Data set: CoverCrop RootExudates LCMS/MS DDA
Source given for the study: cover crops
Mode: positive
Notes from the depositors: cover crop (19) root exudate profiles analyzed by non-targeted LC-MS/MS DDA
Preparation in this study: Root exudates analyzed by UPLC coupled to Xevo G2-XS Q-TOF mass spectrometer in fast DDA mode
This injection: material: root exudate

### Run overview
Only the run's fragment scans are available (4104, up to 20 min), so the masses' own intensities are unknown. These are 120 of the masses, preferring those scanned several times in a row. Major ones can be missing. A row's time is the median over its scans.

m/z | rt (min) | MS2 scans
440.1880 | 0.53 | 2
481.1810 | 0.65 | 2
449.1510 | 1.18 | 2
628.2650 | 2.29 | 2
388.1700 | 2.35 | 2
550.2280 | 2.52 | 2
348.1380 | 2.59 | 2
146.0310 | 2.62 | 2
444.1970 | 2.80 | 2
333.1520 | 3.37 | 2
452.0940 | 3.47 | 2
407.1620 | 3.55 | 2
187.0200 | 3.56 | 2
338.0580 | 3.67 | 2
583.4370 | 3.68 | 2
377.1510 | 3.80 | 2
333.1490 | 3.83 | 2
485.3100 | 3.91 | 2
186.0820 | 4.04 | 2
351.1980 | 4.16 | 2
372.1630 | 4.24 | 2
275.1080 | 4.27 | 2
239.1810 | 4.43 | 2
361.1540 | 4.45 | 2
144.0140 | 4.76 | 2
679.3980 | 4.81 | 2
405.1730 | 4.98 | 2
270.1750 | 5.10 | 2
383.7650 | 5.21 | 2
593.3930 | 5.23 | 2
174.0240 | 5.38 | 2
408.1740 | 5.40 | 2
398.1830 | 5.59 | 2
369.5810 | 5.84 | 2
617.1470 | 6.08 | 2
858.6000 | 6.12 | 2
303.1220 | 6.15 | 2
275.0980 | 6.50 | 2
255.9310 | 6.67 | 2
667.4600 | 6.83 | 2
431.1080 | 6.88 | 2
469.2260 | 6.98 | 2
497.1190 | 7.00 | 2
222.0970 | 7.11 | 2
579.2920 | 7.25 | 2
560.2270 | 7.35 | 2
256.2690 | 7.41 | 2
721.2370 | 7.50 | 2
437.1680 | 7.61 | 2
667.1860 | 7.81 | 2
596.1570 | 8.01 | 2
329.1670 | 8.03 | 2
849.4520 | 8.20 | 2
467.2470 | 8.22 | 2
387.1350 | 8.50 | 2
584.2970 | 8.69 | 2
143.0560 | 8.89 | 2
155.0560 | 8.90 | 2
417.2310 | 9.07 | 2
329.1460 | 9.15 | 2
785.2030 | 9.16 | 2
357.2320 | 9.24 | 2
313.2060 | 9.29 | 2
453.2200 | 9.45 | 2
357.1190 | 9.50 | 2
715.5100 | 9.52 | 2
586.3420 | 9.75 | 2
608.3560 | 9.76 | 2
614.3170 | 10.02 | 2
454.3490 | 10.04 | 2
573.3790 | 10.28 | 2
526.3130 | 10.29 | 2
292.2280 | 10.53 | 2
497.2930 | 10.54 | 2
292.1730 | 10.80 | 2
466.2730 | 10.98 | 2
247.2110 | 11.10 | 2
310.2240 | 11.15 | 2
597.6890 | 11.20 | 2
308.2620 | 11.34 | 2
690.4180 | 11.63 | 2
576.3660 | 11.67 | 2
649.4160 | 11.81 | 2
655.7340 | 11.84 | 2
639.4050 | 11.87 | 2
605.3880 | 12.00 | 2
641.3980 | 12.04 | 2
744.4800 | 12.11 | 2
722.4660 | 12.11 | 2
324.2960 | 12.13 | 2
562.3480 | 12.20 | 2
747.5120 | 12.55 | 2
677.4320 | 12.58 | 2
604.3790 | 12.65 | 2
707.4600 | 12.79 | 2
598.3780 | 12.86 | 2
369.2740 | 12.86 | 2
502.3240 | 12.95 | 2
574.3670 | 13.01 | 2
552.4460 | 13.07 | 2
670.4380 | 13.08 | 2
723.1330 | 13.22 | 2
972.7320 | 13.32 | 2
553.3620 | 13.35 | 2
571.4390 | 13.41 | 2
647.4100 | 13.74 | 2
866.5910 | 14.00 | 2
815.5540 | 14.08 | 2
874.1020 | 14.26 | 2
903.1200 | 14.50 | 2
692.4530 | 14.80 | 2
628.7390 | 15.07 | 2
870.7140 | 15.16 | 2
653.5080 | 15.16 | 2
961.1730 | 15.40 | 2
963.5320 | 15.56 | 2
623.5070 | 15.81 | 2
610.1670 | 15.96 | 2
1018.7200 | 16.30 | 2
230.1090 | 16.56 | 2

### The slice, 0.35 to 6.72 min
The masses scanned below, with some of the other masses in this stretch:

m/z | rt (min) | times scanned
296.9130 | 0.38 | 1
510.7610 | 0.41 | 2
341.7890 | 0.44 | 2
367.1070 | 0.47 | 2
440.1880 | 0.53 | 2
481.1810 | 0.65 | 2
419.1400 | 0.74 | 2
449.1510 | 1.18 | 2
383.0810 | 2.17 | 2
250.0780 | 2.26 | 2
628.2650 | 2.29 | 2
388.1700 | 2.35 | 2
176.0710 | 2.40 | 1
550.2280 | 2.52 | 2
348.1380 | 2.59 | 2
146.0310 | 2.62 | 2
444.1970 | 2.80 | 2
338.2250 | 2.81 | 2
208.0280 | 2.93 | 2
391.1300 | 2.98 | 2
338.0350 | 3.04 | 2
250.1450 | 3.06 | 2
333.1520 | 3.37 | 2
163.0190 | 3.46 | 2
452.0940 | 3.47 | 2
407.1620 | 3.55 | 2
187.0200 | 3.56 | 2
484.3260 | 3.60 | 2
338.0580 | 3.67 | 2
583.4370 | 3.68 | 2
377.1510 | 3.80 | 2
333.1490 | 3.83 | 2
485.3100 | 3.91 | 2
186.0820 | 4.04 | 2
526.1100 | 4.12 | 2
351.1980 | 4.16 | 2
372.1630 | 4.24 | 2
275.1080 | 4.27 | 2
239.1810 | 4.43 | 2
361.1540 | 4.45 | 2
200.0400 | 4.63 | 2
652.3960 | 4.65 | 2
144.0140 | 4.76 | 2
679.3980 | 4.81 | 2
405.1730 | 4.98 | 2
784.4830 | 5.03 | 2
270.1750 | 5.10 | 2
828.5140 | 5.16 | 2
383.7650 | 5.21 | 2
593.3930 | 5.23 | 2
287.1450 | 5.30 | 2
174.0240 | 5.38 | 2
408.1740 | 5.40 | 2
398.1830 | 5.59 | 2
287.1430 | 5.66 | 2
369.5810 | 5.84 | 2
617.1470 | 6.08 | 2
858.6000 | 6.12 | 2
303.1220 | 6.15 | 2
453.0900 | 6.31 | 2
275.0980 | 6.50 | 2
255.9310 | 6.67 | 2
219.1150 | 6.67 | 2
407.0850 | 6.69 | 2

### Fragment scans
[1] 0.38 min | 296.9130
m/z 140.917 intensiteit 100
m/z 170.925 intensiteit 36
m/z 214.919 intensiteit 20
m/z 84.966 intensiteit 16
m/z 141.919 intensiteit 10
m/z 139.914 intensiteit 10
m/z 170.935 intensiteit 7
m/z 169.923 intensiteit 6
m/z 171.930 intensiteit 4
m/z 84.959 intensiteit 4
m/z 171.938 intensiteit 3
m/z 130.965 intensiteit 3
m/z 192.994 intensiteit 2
Reads as inorganic or metal-containing ion.

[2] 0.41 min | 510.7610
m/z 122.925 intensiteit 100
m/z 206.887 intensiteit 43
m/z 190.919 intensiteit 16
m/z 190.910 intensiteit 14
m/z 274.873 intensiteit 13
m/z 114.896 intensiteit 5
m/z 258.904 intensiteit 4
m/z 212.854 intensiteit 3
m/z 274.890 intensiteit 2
Reads as inorganic or metal-containing ion.

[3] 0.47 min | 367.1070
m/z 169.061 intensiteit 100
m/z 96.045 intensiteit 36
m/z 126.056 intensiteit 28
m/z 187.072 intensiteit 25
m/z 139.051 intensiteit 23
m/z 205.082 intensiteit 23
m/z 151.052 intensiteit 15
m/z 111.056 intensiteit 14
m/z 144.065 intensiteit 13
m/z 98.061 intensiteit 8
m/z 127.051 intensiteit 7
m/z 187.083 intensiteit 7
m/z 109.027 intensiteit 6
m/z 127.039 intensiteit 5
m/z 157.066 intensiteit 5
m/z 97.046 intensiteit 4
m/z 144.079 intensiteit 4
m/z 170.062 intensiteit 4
Best ion formula, uncertain: C17H20ClN2O5+.
Chance of each structure for C17H19ClN2O5 [M+H]+:
- CCOC(=O)C1=C(COC(=O)Cc2ccc(Cl)cc2)NC(=O)NC1C (18%)
- something else (82%)

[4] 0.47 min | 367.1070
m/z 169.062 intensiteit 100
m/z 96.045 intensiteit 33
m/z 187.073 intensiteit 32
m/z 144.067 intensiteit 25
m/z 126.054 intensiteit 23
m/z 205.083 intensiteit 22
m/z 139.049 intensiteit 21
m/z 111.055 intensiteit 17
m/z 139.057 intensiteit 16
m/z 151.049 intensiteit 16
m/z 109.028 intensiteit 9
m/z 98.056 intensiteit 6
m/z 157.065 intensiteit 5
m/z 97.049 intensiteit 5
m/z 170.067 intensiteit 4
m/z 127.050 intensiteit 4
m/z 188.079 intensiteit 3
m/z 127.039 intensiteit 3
Best ion formula, uncertain: C17H20ClN2O5+.
Chance of each structure for C17H19ClN2O5 [M+H]+:
- CCOC(=O)C1=C(COC(=O)Cc2ccc(Cl)cc2)NC(=O)NC1C (18%)
- something else (82%)

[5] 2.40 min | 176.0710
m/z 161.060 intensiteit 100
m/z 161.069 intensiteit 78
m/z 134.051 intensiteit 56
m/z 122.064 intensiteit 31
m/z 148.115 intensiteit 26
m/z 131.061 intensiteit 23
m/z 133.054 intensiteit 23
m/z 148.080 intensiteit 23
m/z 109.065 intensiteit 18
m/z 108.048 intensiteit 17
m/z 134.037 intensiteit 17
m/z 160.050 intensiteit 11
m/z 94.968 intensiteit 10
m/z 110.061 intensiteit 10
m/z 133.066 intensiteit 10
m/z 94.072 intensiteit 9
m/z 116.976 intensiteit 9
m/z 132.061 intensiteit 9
Neutral losses: HNCO to 133.066. Assigned product ions: 133.066 C9H9O+, 110.061 C6H8NO+, 109.065 C7H9O+. Best ion formula, uncertain: C10H10NO2+.

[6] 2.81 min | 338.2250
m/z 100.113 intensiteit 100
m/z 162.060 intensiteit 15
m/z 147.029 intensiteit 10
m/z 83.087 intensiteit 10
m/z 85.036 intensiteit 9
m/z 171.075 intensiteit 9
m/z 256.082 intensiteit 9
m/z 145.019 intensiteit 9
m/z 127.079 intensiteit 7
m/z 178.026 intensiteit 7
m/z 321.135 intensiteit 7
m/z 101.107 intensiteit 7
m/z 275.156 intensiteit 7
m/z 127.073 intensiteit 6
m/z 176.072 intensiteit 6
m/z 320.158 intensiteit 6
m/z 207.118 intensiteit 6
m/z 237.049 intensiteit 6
Best ion formula, uncertain: C21H28N3O+. A better scan would help confirm this.
Chance of each structure for C21H27N3O [M+H]+:
- Metodesnitazene, CCN(CC)CCn1c(Cc2ccc(OC)cc2)nc2ccccc21 (27%)
- something else (73%)

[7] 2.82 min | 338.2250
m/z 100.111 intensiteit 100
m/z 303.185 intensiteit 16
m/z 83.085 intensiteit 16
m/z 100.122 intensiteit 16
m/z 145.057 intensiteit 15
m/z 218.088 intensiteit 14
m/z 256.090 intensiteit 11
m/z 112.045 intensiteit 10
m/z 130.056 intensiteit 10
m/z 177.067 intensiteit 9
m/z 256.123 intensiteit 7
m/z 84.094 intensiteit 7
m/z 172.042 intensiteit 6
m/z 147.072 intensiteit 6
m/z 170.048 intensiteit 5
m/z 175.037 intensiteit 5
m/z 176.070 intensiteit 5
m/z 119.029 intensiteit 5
Best ion formula, uncertain: C21H28N3O+. A better scan would help confirm this.
Chance of each structure for C21H27N3O [M+H]+:
- Metodesnitazene, CCN(CC)CCn1c(Cc2ccc(OC)cc2)nc2ccccc21 (27%)
- something else (73%)

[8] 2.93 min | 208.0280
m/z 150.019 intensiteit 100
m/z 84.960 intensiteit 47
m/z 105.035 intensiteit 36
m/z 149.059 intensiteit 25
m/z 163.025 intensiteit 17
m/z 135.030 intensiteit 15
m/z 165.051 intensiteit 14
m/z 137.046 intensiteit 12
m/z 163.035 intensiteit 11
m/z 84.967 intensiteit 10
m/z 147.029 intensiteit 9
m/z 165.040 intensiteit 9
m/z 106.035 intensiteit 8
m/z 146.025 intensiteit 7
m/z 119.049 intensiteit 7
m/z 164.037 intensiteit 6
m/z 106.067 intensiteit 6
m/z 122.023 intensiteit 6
Likely calcium adduct ion: CaC6H11NO3Na+.

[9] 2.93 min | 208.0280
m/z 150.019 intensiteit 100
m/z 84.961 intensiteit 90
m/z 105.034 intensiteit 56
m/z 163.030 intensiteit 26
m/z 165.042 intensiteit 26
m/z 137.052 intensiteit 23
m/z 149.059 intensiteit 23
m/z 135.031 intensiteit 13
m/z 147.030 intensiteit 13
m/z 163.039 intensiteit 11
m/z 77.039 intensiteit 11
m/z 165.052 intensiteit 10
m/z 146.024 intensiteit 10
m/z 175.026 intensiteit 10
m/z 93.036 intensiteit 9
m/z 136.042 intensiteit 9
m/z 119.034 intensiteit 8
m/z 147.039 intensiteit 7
Likely calcium adduct ion: CaC6H11NO3Na+.

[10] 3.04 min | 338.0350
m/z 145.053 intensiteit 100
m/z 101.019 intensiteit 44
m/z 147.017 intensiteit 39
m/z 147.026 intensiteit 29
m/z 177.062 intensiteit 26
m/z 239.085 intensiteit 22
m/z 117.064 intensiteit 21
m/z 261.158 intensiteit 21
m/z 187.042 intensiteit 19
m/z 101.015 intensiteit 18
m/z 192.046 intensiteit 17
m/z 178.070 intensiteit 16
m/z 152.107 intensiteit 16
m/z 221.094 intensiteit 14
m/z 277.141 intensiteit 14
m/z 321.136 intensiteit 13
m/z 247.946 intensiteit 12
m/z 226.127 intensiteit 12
Best ion formula, uncertain: C14H13ClN3O3S+.

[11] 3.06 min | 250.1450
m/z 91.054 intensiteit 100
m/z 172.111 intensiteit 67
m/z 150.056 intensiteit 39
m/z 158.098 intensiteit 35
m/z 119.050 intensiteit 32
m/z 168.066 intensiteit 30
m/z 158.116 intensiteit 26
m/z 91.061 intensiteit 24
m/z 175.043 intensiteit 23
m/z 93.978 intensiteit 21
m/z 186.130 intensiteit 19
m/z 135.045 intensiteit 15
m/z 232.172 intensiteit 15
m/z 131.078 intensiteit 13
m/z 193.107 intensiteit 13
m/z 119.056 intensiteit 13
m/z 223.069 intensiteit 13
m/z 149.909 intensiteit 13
Neutral losses: CH2O2 + H2O to 186.130. Best ion formula, uncertain: C14H20NO3+.

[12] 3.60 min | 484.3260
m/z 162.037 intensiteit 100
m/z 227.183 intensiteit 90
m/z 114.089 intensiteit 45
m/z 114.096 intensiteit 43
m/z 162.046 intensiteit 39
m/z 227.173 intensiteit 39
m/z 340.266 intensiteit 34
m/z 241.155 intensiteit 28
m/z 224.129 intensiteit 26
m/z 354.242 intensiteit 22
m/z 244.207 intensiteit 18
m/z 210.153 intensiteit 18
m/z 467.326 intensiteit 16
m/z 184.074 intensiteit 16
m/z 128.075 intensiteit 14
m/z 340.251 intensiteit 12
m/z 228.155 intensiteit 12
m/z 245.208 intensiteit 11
Best ion formula, uncertain: C26H46NO7+. This spectrum alone may not be enough to confirm it. Much of the strong signal is not assigned to this ion.

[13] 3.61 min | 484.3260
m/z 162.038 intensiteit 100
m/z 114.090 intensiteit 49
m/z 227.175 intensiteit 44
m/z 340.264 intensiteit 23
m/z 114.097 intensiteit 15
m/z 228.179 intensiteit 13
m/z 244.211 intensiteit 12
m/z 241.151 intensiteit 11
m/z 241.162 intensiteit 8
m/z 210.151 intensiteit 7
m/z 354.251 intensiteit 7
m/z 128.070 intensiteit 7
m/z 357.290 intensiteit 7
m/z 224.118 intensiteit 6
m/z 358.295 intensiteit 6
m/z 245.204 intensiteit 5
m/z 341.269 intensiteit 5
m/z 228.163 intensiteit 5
Best ion formula, uncertain: C26H46NO7+. This spectrum alone may not be enough to confirm it. Much of the strong signal is not assigned to this ion.

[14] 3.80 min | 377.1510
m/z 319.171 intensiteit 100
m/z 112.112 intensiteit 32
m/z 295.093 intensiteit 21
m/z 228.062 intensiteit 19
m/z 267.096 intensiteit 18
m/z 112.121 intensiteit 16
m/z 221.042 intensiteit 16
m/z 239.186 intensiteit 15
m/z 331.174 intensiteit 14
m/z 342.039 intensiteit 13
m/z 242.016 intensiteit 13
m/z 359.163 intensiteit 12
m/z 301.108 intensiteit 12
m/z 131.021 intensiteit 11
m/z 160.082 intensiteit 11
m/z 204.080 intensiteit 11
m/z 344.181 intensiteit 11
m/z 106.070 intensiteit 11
Fragment formulas: 267.096 C16H15N2S+, 228.062 C11H11NNaO3+, 112.112 C7H14N+. Best ion formula, uncertain: C17H26N2NaO4S+.

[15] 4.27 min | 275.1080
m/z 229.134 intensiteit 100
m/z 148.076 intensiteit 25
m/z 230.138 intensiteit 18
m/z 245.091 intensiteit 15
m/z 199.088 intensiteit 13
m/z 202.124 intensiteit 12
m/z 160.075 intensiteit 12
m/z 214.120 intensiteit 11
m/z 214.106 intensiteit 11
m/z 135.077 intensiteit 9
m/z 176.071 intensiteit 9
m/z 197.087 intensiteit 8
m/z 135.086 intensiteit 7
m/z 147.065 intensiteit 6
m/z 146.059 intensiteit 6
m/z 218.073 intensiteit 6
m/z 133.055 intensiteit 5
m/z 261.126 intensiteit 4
Likely calcium adduct ion: CaC13H19N2O2+.

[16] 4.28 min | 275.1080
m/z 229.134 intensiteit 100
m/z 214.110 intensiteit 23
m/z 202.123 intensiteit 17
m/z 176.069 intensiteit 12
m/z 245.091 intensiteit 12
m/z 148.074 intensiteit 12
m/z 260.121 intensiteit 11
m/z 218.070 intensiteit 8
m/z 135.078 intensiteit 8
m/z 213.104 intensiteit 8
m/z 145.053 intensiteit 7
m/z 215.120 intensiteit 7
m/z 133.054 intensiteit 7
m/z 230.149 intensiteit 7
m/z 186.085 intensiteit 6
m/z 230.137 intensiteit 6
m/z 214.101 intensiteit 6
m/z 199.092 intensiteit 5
Likely calcium adduct ion: CaC13H19N2O2+.

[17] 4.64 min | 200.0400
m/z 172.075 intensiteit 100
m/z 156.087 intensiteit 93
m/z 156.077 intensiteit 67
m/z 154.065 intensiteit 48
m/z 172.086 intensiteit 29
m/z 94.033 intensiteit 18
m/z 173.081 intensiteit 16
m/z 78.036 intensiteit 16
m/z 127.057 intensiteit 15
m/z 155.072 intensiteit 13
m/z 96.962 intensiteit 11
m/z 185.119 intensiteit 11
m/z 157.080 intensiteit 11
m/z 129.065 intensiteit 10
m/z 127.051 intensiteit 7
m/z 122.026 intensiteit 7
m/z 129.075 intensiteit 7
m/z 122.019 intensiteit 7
Likely calcium adduct ion: CaC5H12N4S+.

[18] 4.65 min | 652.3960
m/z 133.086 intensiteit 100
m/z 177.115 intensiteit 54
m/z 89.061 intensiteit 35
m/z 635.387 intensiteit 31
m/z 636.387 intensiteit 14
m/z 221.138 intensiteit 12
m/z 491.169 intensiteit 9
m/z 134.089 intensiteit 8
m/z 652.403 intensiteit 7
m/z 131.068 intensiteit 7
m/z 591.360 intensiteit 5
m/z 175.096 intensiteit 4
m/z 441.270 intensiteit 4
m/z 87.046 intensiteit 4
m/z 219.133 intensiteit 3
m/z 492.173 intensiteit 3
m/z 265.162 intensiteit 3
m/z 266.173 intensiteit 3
Best ion formula, uncertain: C31H58NO13+. This spectrum alone may not be enough to confirm it.

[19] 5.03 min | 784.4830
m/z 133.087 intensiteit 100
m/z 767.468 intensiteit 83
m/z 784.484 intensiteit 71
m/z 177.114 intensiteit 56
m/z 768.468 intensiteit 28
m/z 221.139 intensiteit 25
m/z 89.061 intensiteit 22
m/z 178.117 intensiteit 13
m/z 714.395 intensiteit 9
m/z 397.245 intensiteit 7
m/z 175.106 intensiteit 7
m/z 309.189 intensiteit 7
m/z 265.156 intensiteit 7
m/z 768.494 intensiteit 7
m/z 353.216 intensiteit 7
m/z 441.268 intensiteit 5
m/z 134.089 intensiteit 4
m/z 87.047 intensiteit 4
Fragment formulas: 767.468 C34H71O18+, 133.087 C6H13O3+. Likely formula C34H70O18 ([M+NH4]+, ion C34H74NO18+). Likely class: Organooxygen compounds.

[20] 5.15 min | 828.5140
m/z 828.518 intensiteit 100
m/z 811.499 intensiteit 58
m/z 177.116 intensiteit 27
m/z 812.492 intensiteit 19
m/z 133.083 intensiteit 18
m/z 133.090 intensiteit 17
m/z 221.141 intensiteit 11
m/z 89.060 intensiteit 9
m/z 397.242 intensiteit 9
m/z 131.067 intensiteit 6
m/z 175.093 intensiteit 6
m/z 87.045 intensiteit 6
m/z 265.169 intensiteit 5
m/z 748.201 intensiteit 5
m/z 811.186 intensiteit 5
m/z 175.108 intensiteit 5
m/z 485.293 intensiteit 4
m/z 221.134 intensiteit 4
Best ion formula, uncertain: C36H78NO19+.

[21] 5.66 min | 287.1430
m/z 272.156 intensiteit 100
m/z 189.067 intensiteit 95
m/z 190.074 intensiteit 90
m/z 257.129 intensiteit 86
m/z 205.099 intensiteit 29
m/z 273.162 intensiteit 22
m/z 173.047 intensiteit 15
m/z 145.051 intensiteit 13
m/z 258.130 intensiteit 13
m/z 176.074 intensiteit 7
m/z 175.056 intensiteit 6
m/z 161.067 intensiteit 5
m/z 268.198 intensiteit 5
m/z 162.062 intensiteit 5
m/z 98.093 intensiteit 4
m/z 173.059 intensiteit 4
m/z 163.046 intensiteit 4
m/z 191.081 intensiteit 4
Likely calcium adduct ion: CaC15H23N2O+.

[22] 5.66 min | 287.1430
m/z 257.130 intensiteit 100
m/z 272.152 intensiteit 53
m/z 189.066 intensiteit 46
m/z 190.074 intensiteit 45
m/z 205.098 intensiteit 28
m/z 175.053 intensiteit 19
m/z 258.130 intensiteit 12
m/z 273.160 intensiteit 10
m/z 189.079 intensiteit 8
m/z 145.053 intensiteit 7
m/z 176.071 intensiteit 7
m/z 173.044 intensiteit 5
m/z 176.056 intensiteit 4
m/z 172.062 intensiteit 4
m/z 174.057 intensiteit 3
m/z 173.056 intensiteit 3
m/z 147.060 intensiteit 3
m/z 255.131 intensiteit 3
Likely calcium adduct ion: CaC15H23N2O+.

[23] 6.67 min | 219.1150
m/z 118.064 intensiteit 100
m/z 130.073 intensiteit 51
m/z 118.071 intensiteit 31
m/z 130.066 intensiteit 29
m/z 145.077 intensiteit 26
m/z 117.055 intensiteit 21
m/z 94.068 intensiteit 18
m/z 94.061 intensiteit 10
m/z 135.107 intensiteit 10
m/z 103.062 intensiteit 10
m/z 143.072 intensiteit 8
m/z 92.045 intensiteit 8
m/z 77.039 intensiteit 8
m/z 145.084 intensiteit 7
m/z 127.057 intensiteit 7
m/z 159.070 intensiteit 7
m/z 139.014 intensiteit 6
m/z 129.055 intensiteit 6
Assigned product ions: 145.077 C9H9N2+, 130.066 C9H8N+, 118.064 C8H8N+, 77.039 C6H5+. Best ion formula, uncertain: C12H15N2O2+.

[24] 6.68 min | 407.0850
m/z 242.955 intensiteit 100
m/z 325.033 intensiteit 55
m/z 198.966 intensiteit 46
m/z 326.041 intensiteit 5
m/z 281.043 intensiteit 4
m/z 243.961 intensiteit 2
Reads as inorganic or metal-containing ion.

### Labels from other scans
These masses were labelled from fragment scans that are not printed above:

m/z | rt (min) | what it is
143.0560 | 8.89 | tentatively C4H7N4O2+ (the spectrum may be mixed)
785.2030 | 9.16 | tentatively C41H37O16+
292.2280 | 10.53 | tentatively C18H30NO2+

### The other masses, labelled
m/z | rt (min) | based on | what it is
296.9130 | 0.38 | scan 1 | probably an inorganic or metal-containing ion
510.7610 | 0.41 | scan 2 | probably an inorganic or metal-containing ion
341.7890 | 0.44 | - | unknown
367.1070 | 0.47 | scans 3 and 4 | tentatively C17H20ClN2O5+
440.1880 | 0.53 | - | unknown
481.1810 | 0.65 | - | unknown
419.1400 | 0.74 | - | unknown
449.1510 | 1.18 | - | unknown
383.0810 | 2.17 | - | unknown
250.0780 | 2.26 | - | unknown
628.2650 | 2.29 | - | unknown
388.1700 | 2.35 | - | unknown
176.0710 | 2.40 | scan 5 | tentatively C10H10NO2+
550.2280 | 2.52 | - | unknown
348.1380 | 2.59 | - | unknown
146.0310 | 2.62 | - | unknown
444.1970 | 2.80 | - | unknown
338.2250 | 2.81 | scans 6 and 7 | tentatively C21H28N3O+
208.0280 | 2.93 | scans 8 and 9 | probably a calcium adduct ion
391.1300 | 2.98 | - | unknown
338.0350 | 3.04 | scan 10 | tentatively C14H13ClN3O3S+
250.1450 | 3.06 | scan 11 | tentatively C14H20NO3+
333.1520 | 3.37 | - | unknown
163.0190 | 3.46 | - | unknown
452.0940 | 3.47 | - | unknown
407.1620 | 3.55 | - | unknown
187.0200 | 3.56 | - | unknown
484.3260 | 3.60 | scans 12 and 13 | tentatively C26H46NO7+ (the spectrum may be mixed)
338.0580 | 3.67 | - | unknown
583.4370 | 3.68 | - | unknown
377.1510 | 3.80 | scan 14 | tentatively C17H26N2NaO4S+
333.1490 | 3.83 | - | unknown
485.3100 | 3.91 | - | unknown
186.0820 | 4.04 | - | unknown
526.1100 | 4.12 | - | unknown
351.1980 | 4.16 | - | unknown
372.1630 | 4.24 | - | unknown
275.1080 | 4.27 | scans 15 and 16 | probably a calcium adduct ion
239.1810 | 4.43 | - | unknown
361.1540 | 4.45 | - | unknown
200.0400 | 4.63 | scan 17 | probably a calcium adduct ion
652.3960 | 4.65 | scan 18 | tentatively C31H58NO13+
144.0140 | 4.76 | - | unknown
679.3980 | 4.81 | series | probably a PEG-type polymer or detergent, in a series with steps of C2H4O
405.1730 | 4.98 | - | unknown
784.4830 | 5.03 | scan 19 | probably C34H70O18 [M+NH4]+
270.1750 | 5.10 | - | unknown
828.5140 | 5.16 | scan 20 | tentatively C36H78NO19+
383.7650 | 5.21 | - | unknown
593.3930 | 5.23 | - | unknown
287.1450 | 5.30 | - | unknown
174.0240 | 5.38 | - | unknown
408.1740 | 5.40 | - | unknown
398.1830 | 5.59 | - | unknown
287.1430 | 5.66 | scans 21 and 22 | probably a calcium adduct ion
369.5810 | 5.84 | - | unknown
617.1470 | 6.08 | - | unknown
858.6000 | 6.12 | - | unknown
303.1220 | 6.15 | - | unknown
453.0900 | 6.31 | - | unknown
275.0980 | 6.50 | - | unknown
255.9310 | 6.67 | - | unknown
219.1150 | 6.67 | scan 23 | tentatively C12H15N2O2+
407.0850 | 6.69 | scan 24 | probably an inorganic or metal-containing ion
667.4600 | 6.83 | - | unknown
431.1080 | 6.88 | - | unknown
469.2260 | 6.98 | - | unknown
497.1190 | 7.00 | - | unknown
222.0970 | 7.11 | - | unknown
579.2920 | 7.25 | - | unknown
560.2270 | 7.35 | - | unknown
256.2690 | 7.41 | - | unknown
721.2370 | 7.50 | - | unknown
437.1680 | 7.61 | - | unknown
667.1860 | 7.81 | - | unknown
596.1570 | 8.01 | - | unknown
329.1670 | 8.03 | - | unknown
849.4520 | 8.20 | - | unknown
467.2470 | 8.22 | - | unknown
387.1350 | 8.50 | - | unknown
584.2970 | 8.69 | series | probably a PEG-type polymer or detergent, in a series with steps of C2H4O
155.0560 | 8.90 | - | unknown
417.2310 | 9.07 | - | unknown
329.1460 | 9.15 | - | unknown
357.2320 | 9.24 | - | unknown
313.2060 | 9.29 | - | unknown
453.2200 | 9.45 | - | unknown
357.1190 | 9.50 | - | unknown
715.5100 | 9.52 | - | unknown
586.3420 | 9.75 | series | probably a PEG-type polymer or detergent, in a series with steps of C2H4O
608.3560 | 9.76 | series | probably a PEG-type polymer or detergent, in a series with steps of C2H4O
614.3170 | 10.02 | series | probably a PEG-type polymer or detergent, in a series with steps of C2H4O
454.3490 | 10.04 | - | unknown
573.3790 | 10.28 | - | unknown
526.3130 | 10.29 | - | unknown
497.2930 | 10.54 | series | probably a PEG-type polymer or detergent, in a series with steps of C2H4O
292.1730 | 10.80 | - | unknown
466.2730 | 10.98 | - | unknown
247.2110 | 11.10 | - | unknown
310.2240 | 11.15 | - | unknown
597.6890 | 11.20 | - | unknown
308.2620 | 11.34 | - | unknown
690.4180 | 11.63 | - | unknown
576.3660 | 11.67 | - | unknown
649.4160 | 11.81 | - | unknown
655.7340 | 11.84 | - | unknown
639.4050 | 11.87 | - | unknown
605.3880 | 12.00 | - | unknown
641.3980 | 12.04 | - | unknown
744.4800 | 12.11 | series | probably a PEG-type polymer or detergent, in a series with steps of C2H4O
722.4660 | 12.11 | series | probably a PEG-type polymer or detergent, in a series with steps of C2H4O
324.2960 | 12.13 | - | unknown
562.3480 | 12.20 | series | probably a PEG-type polymer or detergent, in a series with steps of C2H4O
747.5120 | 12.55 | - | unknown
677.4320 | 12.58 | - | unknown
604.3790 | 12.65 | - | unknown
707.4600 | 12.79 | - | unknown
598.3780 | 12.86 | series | probably a PEG-type polymer or detergent, in a series with steps of C2H4O
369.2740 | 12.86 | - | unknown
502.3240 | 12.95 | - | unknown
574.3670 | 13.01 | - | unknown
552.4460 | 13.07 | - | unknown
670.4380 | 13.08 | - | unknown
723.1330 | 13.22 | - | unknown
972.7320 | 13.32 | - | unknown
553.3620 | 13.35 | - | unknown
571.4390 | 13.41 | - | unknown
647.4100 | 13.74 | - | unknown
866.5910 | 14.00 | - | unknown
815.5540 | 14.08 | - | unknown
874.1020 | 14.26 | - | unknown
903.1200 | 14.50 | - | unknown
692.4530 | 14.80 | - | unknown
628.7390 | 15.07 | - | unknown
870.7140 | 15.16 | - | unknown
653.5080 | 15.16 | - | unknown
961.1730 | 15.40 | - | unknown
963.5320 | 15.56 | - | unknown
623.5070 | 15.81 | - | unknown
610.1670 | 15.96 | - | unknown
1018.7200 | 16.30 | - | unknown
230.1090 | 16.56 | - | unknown